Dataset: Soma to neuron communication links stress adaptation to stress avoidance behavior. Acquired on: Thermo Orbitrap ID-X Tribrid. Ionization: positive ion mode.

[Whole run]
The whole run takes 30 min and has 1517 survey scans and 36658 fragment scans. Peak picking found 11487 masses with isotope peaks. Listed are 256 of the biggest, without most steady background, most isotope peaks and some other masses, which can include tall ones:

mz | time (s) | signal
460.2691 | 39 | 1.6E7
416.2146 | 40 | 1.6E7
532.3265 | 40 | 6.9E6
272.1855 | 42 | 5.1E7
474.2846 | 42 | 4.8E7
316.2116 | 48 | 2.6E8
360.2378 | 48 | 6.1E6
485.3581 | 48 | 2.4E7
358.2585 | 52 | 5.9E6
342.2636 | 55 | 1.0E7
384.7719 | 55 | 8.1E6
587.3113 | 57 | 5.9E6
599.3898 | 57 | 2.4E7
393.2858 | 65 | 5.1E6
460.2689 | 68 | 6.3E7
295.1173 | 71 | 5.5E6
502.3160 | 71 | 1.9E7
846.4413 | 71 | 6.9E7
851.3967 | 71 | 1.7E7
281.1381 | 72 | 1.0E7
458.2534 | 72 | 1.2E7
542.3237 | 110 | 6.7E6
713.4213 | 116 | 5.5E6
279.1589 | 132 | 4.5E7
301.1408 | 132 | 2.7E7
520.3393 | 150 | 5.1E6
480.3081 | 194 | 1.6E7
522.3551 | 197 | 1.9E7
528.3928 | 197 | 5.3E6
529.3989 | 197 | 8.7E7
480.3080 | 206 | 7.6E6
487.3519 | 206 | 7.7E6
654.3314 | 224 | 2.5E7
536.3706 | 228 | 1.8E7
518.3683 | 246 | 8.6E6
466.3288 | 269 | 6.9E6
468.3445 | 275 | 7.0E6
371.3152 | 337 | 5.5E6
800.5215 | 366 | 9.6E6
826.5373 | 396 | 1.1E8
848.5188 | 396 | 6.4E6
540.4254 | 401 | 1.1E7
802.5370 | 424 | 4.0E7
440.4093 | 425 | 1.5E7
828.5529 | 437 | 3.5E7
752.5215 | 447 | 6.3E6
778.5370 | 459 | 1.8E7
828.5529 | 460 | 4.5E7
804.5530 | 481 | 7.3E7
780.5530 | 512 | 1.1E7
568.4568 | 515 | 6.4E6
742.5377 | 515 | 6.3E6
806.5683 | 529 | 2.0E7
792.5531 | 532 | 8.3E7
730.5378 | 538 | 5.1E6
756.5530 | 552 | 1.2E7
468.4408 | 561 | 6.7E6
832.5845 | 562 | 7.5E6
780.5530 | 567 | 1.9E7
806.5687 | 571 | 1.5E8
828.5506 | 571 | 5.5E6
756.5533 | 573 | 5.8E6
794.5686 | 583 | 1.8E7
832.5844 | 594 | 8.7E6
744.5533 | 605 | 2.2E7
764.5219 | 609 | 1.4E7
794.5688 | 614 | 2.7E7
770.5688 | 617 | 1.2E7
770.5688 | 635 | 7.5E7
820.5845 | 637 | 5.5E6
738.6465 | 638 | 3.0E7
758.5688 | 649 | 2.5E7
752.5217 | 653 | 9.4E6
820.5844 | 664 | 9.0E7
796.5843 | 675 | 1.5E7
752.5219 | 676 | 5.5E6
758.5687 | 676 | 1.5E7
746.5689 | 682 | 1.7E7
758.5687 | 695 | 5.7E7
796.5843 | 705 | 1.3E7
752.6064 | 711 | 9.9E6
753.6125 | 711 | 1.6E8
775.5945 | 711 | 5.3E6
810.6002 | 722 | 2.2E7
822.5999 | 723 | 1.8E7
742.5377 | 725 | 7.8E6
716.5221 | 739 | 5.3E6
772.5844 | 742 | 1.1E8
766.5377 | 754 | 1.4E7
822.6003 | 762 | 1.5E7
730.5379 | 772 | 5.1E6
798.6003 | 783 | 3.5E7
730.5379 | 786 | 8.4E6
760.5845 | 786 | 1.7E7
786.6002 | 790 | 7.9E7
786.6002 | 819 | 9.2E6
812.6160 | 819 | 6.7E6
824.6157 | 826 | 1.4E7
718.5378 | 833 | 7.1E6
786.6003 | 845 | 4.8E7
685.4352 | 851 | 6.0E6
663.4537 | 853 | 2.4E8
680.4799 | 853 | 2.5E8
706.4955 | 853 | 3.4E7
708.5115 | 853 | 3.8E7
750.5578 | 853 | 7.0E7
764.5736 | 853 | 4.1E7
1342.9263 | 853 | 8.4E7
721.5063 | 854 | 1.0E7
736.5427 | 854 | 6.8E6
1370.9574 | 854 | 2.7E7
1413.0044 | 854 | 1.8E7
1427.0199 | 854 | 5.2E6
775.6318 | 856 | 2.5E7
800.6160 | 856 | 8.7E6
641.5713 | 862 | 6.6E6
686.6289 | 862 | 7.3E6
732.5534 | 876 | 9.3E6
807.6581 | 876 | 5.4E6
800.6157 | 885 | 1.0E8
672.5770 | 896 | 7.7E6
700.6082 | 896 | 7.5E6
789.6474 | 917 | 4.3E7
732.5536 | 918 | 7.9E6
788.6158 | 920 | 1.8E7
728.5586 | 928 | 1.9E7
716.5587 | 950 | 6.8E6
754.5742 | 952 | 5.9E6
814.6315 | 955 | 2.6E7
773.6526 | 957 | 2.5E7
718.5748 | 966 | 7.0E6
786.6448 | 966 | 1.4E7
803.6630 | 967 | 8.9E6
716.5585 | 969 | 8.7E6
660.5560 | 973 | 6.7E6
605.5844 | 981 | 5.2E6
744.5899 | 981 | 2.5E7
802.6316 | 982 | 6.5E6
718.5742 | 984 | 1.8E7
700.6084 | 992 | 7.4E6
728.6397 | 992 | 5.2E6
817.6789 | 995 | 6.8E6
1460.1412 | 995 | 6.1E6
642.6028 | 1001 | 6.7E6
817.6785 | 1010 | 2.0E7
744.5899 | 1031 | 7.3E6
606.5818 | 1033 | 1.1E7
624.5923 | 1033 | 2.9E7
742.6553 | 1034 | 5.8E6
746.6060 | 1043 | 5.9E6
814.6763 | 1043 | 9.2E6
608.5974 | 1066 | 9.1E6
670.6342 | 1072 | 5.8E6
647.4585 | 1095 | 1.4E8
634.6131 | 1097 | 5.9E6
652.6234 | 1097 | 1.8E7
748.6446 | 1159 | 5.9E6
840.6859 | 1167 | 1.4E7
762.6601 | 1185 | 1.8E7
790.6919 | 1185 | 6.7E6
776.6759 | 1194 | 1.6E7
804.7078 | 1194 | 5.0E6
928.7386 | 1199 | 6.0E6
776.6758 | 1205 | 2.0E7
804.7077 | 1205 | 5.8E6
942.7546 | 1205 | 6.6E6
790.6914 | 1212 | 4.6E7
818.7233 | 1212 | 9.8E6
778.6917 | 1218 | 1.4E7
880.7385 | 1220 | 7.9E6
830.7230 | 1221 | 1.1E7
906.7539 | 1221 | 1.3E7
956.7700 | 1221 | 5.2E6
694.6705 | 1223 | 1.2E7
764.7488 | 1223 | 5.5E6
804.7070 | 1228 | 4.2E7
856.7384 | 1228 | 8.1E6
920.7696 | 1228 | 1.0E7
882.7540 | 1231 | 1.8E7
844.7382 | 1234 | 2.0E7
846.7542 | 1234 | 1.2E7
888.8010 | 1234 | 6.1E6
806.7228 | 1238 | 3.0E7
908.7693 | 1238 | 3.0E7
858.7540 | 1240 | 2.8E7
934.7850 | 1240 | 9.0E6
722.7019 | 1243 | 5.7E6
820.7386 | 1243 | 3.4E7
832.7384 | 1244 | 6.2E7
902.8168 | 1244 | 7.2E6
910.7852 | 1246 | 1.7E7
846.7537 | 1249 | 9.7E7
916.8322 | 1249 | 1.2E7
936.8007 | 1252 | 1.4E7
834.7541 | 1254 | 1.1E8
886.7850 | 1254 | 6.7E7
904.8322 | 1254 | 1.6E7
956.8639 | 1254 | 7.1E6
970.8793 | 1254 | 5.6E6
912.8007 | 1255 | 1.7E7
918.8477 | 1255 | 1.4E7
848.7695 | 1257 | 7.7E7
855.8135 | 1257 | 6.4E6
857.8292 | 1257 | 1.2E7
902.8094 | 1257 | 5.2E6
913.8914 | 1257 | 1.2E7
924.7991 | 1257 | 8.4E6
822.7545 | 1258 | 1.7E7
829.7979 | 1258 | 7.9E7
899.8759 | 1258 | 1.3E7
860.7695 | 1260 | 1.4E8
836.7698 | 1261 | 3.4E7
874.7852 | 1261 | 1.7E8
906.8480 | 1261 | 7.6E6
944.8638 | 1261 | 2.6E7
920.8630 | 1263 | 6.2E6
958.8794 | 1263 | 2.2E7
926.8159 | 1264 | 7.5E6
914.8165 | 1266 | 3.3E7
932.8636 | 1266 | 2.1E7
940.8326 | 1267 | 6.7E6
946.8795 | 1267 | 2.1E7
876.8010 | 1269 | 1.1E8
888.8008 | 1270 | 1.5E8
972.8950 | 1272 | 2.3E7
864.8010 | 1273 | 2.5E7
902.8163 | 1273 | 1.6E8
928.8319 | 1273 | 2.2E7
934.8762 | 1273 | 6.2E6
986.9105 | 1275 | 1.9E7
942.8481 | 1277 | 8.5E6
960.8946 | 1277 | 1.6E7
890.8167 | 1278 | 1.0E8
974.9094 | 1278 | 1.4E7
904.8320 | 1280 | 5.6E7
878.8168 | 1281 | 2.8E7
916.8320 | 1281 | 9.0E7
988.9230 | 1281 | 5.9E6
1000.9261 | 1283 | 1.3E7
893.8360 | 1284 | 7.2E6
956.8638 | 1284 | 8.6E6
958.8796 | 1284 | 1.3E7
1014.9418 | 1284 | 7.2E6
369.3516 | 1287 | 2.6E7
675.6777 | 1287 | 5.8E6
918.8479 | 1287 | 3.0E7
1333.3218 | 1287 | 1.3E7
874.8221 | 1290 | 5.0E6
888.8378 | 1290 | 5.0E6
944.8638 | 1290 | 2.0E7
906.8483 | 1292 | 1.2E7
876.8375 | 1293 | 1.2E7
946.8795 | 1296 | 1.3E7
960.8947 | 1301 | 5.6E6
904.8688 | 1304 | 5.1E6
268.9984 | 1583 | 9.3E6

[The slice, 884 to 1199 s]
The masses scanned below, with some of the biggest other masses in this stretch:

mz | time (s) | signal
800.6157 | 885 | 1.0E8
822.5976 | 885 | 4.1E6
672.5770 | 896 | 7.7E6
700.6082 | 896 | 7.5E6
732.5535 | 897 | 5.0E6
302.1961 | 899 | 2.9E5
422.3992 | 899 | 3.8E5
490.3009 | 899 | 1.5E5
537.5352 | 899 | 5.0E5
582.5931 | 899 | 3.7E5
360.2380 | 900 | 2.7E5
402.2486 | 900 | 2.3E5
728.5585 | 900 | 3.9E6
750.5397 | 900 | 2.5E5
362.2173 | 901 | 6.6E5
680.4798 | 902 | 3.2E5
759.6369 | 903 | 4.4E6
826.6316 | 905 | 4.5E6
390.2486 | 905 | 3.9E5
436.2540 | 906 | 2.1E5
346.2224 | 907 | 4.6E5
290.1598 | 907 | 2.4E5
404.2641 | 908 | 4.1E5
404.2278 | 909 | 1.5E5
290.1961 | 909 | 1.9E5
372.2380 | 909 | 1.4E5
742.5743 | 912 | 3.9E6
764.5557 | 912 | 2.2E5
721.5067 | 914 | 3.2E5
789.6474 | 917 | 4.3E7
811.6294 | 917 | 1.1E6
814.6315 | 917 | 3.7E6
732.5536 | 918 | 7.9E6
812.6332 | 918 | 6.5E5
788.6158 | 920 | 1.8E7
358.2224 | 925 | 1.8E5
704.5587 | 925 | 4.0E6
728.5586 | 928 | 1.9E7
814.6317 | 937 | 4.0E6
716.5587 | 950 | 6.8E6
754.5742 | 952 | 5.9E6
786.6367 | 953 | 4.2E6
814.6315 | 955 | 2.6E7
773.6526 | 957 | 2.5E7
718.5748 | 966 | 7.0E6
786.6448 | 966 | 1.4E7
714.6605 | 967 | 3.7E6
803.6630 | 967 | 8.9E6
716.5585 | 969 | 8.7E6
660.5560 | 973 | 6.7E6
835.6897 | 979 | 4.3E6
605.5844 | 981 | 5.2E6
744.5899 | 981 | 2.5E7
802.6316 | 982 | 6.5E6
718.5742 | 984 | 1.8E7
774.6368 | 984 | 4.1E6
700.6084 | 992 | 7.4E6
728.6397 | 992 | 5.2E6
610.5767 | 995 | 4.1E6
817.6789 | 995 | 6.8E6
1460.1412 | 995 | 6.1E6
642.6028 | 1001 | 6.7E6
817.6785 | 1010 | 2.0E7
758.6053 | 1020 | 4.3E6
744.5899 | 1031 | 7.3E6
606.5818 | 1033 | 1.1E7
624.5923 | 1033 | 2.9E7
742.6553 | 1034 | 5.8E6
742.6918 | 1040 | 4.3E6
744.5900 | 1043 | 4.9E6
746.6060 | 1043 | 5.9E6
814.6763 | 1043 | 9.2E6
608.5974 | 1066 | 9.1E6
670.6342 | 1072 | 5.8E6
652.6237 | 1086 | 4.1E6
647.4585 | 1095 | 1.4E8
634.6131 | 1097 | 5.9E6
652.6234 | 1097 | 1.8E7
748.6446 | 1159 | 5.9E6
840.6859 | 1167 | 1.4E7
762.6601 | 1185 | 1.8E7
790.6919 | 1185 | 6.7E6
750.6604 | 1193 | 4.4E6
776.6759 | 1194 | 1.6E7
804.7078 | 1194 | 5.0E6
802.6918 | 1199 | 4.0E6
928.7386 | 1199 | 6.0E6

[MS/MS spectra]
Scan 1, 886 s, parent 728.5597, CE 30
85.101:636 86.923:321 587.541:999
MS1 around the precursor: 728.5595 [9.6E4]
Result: Composition C41H79NO7P+; not identified further. This scan alone may not settle the call.

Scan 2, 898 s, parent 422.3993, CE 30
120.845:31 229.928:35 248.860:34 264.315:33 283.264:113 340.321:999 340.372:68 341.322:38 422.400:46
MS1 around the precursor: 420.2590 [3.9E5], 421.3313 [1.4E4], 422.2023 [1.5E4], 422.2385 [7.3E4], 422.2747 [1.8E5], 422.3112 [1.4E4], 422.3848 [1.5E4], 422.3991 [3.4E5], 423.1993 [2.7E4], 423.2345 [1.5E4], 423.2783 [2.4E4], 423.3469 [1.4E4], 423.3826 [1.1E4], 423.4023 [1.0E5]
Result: Tentative composition C27H52NO2+.
Annotated peaks:
422.400 C27H52NO2+ (precursor)
340.321 C21H42NO2+ loss of C6H10
283.264 C18H35O2+ loss of C9H17N

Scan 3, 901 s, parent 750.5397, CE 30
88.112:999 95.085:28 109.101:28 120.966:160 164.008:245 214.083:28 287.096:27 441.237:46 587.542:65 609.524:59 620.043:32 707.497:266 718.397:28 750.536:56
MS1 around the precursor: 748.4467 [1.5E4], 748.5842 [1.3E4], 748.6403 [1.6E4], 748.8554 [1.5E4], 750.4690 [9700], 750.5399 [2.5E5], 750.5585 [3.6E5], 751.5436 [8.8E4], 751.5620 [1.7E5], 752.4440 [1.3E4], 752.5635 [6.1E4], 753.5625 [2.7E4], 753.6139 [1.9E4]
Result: Likely the lipid PE O-36:3 (C41H78NO7P, [M+Na]+). The spectrum may be mixed.
Annotated peaks:
750.536 C41H78NNaO7P+ (precursor)
707.497 C39H73NaO7P+ loss of C2H5N
441.237 C21H39NaO6P+
164.008 C2H8NNaO4P+
88.112 C5H14N+

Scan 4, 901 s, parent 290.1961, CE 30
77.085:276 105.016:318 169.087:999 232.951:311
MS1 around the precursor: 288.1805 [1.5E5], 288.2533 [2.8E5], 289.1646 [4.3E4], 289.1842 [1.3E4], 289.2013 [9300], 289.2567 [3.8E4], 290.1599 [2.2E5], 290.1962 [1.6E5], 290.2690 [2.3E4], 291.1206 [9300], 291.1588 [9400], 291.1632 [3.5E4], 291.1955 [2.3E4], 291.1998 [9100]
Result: Tentative composition C14H28NO5+. This scan alone may not settle the call. Some main peaks are unassigned, so the spectrum may be mixed. The spectrum may be mixed.

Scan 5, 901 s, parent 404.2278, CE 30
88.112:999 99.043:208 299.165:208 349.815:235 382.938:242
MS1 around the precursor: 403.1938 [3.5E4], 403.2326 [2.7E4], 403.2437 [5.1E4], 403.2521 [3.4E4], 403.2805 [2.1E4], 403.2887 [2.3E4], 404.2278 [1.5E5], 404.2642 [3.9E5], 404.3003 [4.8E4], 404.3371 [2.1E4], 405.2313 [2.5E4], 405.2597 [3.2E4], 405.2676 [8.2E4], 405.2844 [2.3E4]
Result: Small ions: 99.043 C5H7O2+, 88.112 C5H14N+. The spectrum may be mixed.

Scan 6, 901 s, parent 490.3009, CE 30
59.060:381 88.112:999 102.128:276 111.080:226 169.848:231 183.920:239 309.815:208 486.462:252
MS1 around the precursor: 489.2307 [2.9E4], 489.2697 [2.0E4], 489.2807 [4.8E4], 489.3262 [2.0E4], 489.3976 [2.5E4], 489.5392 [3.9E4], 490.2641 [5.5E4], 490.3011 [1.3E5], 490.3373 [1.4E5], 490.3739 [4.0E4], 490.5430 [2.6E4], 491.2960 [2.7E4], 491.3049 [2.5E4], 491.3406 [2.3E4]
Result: Small ions: 88.112 C5H14N+, 59.060 C2H7N2+. The spectrum may be mixed.

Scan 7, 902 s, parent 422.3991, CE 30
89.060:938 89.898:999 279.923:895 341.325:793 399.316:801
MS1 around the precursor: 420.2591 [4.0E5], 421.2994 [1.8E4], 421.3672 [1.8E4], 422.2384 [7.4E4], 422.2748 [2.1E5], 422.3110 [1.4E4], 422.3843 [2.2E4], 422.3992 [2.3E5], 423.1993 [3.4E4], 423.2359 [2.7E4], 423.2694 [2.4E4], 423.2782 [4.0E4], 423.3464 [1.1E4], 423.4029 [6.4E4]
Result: Composition C27H52NO2+; not identified further. This scan alone may not settle the call. Some main peaks are unassigned, so the spectrum may be mixed. The spectrum may be mixed.

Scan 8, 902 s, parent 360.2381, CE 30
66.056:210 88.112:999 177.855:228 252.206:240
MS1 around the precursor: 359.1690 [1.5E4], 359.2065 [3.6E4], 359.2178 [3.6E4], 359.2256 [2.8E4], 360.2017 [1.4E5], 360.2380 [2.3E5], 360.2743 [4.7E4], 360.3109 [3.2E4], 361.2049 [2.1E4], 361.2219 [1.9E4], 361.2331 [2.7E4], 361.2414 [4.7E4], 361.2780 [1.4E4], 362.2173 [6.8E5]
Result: Tentative composition C18H34NO6+. This ion alone may not settle the call.
Annotated peaks:
88.112 C5H14N+

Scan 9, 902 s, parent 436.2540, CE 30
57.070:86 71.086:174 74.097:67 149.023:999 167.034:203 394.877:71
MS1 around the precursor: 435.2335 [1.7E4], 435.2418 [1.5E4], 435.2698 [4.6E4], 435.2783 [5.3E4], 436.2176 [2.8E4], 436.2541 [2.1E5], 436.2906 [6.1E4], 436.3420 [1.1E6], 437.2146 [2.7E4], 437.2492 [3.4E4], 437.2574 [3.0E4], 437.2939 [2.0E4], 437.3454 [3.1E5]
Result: Small ions: 71.086 C5H11+, 57.070 C4H9+. The spectrum may be mixed.

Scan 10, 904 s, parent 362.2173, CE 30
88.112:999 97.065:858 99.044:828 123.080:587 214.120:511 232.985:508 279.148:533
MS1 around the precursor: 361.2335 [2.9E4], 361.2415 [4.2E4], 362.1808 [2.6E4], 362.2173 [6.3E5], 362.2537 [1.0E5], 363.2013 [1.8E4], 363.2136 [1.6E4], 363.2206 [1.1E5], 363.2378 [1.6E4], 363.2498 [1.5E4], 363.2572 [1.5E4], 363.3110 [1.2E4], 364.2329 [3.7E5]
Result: Tentative composition C17H32NO7+. This scan alone may not settle the call.
Annotated peaks:
123.080 C8H11O+
99.044 C5H7O2+
97.065 C6H9O+
88.112 C5H14N+

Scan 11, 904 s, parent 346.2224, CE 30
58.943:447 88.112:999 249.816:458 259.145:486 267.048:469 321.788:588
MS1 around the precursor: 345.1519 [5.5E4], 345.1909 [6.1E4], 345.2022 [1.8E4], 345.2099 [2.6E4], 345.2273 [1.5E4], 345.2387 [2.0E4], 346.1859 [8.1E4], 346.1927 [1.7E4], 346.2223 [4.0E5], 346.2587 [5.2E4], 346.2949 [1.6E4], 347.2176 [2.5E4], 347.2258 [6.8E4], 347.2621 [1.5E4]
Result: Tentative composition C17H32NO6+. This scan alone may not settle the call. Some main peaks are unassigned, so the spectrum may be mixed.

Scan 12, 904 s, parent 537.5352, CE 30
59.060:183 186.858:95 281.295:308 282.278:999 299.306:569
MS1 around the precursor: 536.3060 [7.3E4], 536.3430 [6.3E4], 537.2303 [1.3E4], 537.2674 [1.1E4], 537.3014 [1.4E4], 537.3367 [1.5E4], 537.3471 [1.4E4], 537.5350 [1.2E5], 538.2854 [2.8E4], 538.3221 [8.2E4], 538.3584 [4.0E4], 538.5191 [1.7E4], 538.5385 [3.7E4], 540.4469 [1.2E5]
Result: Tentatively N-[2-(hexadecanoylamino)ethyl]hexadecanamide, CCCCCCCCCCCCCCCC(=O)NCCNC(=O)CCCCCCCCCCCCCCC or a related isomer (C34H68N2O2, [M+H]+). Likely class: Fatty Acyls. The spectrum may be mixed.
Annotated peaks:
299.306 C18H39N2O+
282.278 C18H36NO+
281.295 C18H37N2+
59.060 C2H7N2+

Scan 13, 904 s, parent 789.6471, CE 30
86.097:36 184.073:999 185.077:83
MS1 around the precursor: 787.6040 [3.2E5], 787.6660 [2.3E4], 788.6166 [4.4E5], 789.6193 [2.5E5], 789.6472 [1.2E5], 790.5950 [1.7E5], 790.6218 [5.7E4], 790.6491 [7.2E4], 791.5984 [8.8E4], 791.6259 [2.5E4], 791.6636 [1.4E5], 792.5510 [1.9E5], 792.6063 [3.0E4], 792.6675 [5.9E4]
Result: Tentative composition C44H90N2O7P+. The spectrum may be mixed.
Annotated peaks:
184.073 C5H15NO4P+

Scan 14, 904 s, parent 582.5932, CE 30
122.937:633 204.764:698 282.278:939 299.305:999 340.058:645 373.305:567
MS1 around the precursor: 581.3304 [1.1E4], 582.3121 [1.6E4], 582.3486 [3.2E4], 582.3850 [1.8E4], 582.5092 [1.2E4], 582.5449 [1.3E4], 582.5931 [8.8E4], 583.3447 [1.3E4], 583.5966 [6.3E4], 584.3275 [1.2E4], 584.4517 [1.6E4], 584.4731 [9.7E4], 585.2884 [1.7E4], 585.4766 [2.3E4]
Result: Tentative composition C36H76N3O2+. This scan alone may not settle the call. Some main peaks are unassigned, so the spectrum may be mixed. The spectrum may be mixed.

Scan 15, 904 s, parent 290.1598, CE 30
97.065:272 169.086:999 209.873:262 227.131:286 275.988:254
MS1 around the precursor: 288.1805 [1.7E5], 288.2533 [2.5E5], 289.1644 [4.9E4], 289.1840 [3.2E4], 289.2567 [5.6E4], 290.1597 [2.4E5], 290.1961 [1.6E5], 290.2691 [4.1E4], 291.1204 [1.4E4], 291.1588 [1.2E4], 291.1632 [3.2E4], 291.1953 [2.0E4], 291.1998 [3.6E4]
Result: Tentative composition C13H24NO6+.
Annotated peaks:
169.086 C9H13O3+ loss of C4H11NO3
97.065 C6H9O+ loss of C7H15NO5

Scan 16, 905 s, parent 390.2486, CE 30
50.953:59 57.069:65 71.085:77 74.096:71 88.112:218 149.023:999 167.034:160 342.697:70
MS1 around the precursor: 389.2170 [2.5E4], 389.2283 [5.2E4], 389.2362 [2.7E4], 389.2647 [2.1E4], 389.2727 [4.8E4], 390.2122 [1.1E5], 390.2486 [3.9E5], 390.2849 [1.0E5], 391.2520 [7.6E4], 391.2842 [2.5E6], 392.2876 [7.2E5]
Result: Small ions: 88.112 C5H14N+, 74.096 C4H12N+, 71.085 C5H11+, 57.069 C4H9+.

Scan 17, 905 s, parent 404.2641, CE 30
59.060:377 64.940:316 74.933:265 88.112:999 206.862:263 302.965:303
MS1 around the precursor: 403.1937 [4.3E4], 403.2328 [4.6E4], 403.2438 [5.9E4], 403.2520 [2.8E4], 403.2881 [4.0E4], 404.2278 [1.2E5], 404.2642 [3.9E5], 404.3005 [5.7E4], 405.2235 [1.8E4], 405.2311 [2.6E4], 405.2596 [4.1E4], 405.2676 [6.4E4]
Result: Tentative composition C20H38NO7+. This ion alone may not settle the call. Some main peaks are unassigned, so the spectrum may be mixed.

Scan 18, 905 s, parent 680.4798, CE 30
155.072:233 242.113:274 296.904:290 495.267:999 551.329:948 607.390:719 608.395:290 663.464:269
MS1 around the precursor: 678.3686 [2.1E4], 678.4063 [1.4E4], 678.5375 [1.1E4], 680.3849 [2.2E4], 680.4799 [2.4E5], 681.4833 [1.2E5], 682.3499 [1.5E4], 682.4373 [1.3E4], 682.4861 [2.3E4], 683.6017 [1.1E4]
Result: Tentative composition C42H67NO4P+. This scan alone may not settle the call.

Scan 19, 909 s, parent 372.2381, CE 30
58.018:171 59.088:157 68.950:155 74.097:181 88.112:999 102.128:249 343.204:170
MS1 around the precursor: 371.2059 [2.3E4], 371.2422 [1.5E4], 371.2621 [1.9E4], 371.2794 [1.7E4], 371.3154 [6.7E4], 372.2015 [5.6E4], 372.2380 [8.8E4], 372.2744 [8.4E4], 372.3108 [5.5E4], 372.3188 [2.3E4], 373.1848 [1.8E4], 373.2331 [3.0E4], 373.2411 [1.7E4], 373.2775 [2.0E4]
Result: Small ions: 88.112 C5H14N+, 74.097 C4H12N+. The spectrum may be mixed.

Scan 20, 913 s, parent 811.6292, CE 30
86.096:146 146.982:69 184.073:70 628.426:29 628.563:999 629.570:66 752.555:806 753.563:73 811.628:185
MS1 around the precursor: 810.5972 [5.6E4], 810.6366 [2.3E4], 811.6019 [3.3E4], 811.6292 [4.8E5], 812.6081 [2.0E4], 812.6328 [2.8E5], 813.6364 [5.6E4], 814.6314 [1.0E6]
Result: Likely the lipid SM 39:1;O3 (C44H89N2O7P, [M+Na]+).
Annotated peaks:
811.628 C44H89N2NaO7P+ (precursor)
752.555 C41H80NNaO7P+ loss of C3H9N
628.563 C39H75NNaO3+ loss of C5H14NO4P
146.982 C2H5NaO4P+
86.096 C5H12N+

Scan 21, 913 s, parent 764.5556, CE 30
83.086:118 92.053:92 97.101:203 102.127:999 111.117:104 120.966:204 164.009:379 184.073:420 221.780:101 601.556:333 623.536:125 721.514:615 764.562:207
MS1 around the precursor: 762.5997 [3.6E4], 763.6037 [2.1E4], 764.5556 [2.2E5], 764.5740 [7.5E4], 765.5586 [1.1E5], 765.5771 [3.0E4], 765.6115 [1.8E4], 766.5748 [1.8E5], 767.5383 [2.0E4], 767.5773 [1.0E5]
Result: Tentative composition C42H80NNaO7P+. This ion alone may not settle the call.
Annotated peaks:
764.562 C42H80NNaO7P+ (precursor)
721.514 C40H75NaO7P+ loss of C2H5N
623.536 C40H72NaO3+ loss of C2H8NO4P
164.009 C2H8NNaO4P+
111.117 C8H15+
102.127 C6H16N+
97.101 C7H13+
83.086 C6H11+

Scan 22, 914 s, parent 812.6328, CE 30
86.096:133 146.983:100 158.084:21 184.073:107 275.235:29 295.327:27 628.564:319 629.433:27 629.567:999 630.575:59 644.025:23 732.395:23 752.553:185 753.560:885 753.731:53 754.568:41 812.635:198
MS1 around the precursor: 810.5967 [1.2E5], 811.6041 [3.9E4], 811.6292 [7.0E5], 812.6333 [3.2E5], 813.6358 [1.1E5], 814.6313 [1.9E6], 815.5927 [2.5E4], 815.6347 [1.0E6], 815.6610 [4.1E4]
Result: Tentative composition C44H89N2NaO7P+. The selected precursor is its M+1 isotope peak.

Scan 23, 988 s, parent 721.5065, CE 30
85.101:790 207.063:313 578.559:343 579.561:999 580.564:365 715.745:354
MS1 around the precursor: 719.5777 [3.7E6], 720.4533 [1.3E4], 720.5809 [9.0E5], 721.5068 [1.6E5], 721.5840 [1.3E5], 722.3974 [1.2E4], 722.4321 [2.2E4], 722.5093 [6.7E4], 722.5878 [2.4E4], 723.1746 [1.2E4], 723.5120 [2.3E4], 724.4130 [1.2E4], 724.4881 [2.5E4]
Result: Tentative composition C44H70N2O4P+. This ion alone may not settle the call. Some main peaks are unassigned, so the spectrum may be mixed.

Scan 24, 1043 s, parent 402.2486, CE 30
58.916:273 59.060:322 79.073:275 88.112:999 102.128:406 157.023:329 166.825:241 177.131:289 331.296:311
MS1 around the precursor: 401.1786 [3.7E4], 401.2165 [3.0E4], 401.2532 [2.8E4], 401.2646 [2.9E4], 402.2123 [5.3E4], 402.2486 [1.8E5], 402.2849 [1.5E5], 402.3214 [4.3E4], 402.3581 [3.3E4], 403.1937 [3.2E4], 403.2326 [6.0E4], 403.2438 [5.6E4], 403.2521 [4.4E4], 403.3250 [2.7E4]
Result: Small ions: 102.128 C6H16N+, 88.112 C5H14N+, 59.060 C2H7N2+. The spectrum may be mixed.

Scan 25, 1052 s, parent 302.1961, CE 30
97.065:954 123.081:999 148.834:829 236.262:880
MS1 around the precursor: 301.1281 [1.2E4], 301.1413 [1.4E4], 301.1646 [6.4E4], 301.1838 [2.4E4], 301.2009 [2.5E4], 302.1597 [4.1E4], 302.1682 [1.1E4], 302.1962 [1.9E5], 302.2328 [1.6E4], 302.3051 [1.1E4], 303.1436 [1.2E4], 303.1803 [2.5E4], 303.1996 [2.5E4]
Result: Composition C15H28NO5+; not identified further.
Annotated peaks:
123.081 C8H11O+ loss of C7H17NO4
97.065 C6H9O+

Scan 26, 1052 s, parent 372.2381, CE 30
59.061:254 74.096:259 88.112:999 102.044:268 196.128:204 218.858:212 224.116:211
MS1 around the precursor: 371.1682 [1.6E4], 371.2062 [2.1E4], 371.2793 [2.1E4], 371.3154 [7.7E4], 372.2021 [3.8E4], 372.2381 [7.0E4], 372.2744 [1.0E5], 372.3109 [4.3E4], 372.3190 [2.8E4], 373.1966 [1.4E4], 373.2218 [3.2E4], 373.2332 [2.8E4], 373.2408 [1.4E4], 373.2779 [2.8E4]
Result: Small ions: 88.112 C5H14N+, 74.096 C4H12N+, 59.061 C2H7N2+. The spectrum may be mixed.

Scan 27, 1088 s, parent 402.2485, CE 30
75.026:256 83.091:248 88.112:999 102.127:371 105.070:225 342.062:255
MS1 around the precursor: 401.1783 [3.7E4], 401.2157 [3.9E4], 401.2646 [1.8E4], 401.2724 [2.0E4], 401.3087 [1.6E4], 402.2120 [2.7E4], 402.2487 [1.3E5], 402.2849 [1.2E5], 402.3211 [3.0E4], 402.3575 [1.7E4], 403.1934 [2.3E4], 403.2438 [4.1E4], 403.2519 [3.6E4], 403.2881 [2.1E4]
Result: Tentative composition C20H36NO7+. This ion alone may not settle the call. The spectrum may be mixed.
Annotated peaks:
105.070 C8H9+
102.127 C6H16N+
88.112 C5H14N+

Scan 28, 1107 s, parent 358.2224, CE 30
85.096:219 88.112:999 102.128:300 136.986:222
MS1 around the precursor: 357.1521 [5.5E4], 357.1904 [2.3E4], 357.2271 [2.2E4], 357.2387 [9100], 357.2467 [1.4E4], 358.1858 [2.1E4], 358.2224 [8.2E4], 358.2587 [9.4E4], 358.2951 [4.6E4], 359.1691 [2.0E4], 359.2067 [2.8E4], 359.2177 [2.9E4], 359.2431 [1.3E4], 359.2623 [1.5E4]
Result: Tentative composition C18H32NO6+. This ion alone may not settle the call. The spectrum may be mixed.
Annotated peaks:
102.128 C6H16N+
88.112 C5H14N+

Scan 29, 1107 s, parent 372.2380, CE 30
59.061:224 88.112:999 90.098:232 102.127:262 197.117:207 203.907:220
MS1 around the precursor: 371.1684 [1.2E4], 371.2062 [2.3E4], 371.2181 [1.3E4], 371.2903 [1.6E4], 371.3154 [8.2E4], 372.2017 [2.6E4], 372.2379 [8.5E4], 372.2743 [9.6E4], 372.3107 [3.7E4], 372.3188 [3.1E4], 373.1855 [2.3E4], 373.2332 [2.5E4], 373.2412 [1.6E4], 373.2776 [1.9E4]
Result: Small ions: 102.127 C6H16N+, 88.112 C5H14N+, 59.061 C2H7N2+. The spectrum may be mixed.

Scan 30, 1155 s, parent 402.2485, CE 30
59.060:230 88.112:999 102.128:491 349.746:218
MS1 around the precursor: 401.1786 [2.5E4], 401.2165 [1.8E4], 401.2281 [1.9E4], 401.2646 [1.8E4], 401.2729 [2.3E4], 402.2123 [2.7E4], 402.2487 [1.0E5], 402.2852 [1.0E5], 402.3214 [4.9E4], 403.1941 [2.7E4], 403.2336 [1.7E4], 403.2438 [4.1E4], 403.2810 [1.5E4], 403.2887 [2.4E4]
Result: Tentative composition C20H36NO7+. This ion alone may not settle the call. The spectrum may be mixed.
Annotated peaks:
102.128 C6H16N+
88.112 C5H14N+

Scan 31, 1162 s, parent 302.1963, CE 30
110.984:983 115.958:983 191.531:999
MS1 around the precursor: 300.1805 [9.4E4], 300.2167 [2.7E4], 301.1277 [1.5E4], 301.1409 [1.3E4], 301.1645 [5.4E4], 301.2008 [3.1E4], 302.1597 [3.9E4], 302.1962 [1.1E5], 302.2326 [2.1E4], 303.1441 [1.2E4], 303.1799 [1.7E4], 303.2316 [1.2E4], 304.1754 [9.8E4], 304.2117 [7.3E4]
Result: Tentative composition C15H28NO5+. This scan alone may not settle the call. Some main peaks are unassigned, so the spectrum may be mixed.

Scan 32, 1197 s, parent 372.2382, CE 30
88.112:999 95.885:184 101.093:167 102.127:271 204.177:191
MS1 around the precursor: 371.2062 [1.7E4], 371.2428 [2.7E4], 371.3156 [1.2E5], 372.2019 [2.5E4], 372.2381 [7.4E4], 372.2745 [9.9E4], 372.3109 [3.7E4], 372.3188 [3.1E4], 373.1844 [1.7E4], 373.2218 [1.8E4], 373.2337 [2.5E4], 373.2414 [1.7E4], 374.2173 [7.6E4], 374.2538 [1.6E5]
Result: Small ions: 102.127 C6H16N+, 88.112 C5H14N+. The spectrum may be mixed.

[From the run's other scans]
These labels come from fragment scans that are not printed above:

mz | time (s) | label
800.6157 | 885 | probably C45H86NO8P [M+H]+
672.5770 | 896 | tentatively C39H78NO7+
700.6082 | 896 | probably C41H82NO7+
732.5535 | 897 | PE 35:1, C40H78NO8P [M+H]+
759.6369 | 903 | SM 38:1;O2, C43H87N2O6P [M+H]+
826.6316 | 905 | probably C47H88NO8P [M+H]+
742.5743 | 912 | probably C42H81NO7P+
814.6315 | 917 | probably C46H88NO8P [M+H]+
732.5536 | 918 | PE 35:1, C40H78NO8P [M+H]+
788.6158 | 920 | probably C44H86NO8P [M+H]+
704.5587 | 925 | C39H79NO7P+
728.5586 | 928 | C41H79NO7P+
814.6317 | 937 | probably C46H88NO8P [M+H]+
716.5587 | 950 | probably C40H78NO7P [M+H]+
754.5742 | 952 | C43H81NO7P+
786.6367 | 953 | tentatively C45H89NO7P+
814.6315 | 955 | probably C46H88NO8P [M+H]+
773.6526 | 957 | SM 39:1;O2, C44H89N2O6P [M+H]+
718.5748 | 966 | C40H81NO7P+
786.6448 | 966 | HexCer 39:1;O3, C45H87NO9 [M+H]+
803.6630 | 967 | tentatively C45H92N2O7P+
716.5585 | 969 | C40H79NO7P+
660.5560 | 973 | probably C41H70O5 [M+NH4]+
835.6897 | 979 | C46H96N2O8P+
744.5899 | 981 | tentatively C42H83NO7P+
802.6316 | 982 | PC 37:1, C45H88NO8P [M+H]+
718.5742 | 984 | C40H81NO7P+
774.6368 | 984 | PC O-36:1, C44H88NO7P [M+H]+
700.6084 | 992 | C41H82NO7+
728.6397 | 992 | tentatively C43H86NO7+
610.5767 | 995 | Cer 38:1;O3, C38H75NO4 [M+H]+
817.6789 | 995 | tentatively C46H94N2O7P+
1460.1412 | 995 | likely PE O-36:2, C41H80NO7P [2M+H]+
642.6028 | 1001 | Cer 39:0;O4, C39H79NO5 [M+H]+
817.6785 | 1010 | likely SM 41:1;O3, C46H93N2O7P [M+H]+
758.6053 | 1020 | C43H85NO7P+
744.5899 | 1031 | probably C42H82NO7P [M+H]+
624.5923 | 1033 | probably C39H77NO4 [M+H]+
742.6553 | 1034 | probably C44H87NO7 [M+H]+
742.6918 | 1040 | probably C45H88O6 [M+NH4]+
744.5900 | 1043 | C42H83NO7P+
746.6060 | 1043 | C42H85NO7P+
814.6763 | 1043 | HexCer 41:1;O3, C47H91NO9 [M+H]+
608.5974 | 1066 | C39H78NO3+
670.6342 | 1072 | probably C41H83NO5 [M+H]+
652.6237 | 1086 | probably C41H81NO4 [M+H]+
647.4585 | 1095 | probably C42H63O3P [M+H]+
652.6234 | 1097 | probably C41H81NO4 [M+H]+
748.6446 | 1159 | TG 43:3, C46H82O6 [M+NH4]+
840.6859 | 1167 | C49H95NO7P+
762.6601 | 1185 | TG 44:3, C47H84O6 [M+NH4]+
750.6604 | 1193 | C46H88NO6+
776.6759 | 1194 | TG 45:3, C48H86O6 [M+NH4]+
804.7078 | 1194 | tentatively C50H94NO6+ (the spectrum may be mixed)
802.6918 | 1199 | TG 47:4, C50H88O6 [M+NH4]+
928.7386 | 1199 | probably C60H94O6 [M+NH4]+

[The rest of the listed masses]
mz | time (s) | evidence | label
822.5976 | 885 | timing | probably [M+Na]+ of the molecule that gives 800.6157 (C45H86NO8P)
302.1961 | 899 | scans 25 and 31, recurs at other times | C15H28NO5+ (perhaps background, or a peak's tail)
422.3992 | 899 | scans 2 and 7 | tentatively C27H52NO2+
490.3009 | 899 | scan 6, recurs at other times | unassigned (perhaps background, or a peak's tail)
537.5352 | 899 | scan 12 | tentatively N-[2-(hexadecanoylamino)ethyl]hexadecanamide or an isomer, C34H68N2O2 [M+H]+ (the spectrum may be mixed), usually a lab contaminant
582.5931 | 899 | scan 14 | tentatively C36H76N3O2+ (the spectrum may be mixed)
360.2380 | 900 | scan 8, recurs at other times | tentatively C18H34NO6+ (perhaps background, or a peak's tail)
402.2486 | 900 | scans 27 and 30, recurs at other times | tentatively C20H36NO7+ (the spectrum may be mixed) (perhaps background, or a peak's tail)
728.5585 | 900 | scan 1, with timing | probably [M+H]+ of the molecule that gives 750.5397 (likely PE O-36:3)
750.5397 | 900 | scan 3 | likely PE O-36:3, C41H78NO7P [M+Na]+ (the spectrum may be mixed)
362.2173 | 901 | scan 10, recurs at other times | tentatively C17H32NO7+ (perhaps background, or a peak's tail)
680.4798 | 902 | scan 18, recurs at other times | tentatively C42H67NO4P+ (perhaps background, or a peak's tail)
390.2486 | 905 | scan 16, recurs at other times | unassigned (perhaps background, or a peak's tail)
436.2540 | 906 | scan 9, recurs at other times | unassigned (perhaps background, or a peak's tail)
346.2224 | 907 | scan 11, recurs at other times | tentatively C17H32NO6+ (the spectrum may be mixed) (perhaps background, or a peak's tail)
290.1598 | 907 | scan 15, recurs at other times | tentatively C13H24NO6+ (perhaps background, or a peak's tail)
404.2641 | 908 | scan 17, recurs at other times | tentatively C20H38NO7+ (the spectrum may be mixed) (perhaps background, or a peak's tail)
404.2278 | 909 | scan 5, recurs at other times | unassigned (perhaps background, or a peak's tail)
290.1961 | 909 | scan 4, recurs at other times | tentatively C14H28NO5+ (the spectrum may be mixed) (perhaps background, or a peak's tail)
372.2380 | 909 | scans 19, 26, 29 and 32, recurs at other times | unassigned (perhaps background, or a peak's tail)
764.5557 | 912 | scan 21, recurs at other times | tentatively C42H80NNaO7P+ (perhaps background, or a peak's tail)
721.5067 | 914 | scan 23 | tentatively C44H70N2O4P+ (the spectrum may be mixed)
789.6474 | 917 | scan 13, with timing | probably [M+H]+ of the molecule that gives 811.6294 (likely SM 39:1;O3)
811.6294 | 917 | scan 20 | likely SM 39:1;O3, C44H89N2O7P [M+Na]+
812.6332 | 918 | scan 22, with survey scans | probably an isotope peak of 811.6294
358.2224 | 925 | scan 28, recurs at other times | tentatively C18H32NO6+ (the spectrum may be mixed) (perhaps background, or a peak's tail)
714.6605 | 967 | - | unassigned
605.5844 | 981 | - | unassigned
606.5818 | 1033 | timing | probably [M+H-H2O]+ of the molecule that gives 624.5923 (C39H77NO4)
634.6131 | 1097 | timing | probably [M+H-H2O]+ of the molecule that gives 652.6234 (C41H81NO4)
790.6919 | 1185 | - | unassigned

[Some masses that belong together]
- At 885 s, 2 masses probably come from one molecule, C45H86NO8P: 800.6157 [M+H]+ and 822.5976 [M+Na]+.
- At 900 s, 2 masses probably come from one molecule, likely PE O-36:3 (C41H78NO7P): 750.5397 [M+Na]+ and 728.5585 [M+H]+.
- At 917 s, 2 masses probably come from one molecule, likely SM 39:1;O3 (C44H89N2O7P): 811.6294 [M+Na]+ and 789.6474 [M+H]+.
- At 1033 s, 2 masses probably come from one molecule, C39H77NO4: 624.5923 [M+H]+ and 606.5818 [M+H-H2O]+.
- At 1097 s, 2 masses probably come from one molecule, C41H81NO4: 652.6234 [M+H]+ and 634.6131 [M+H-H2O]+.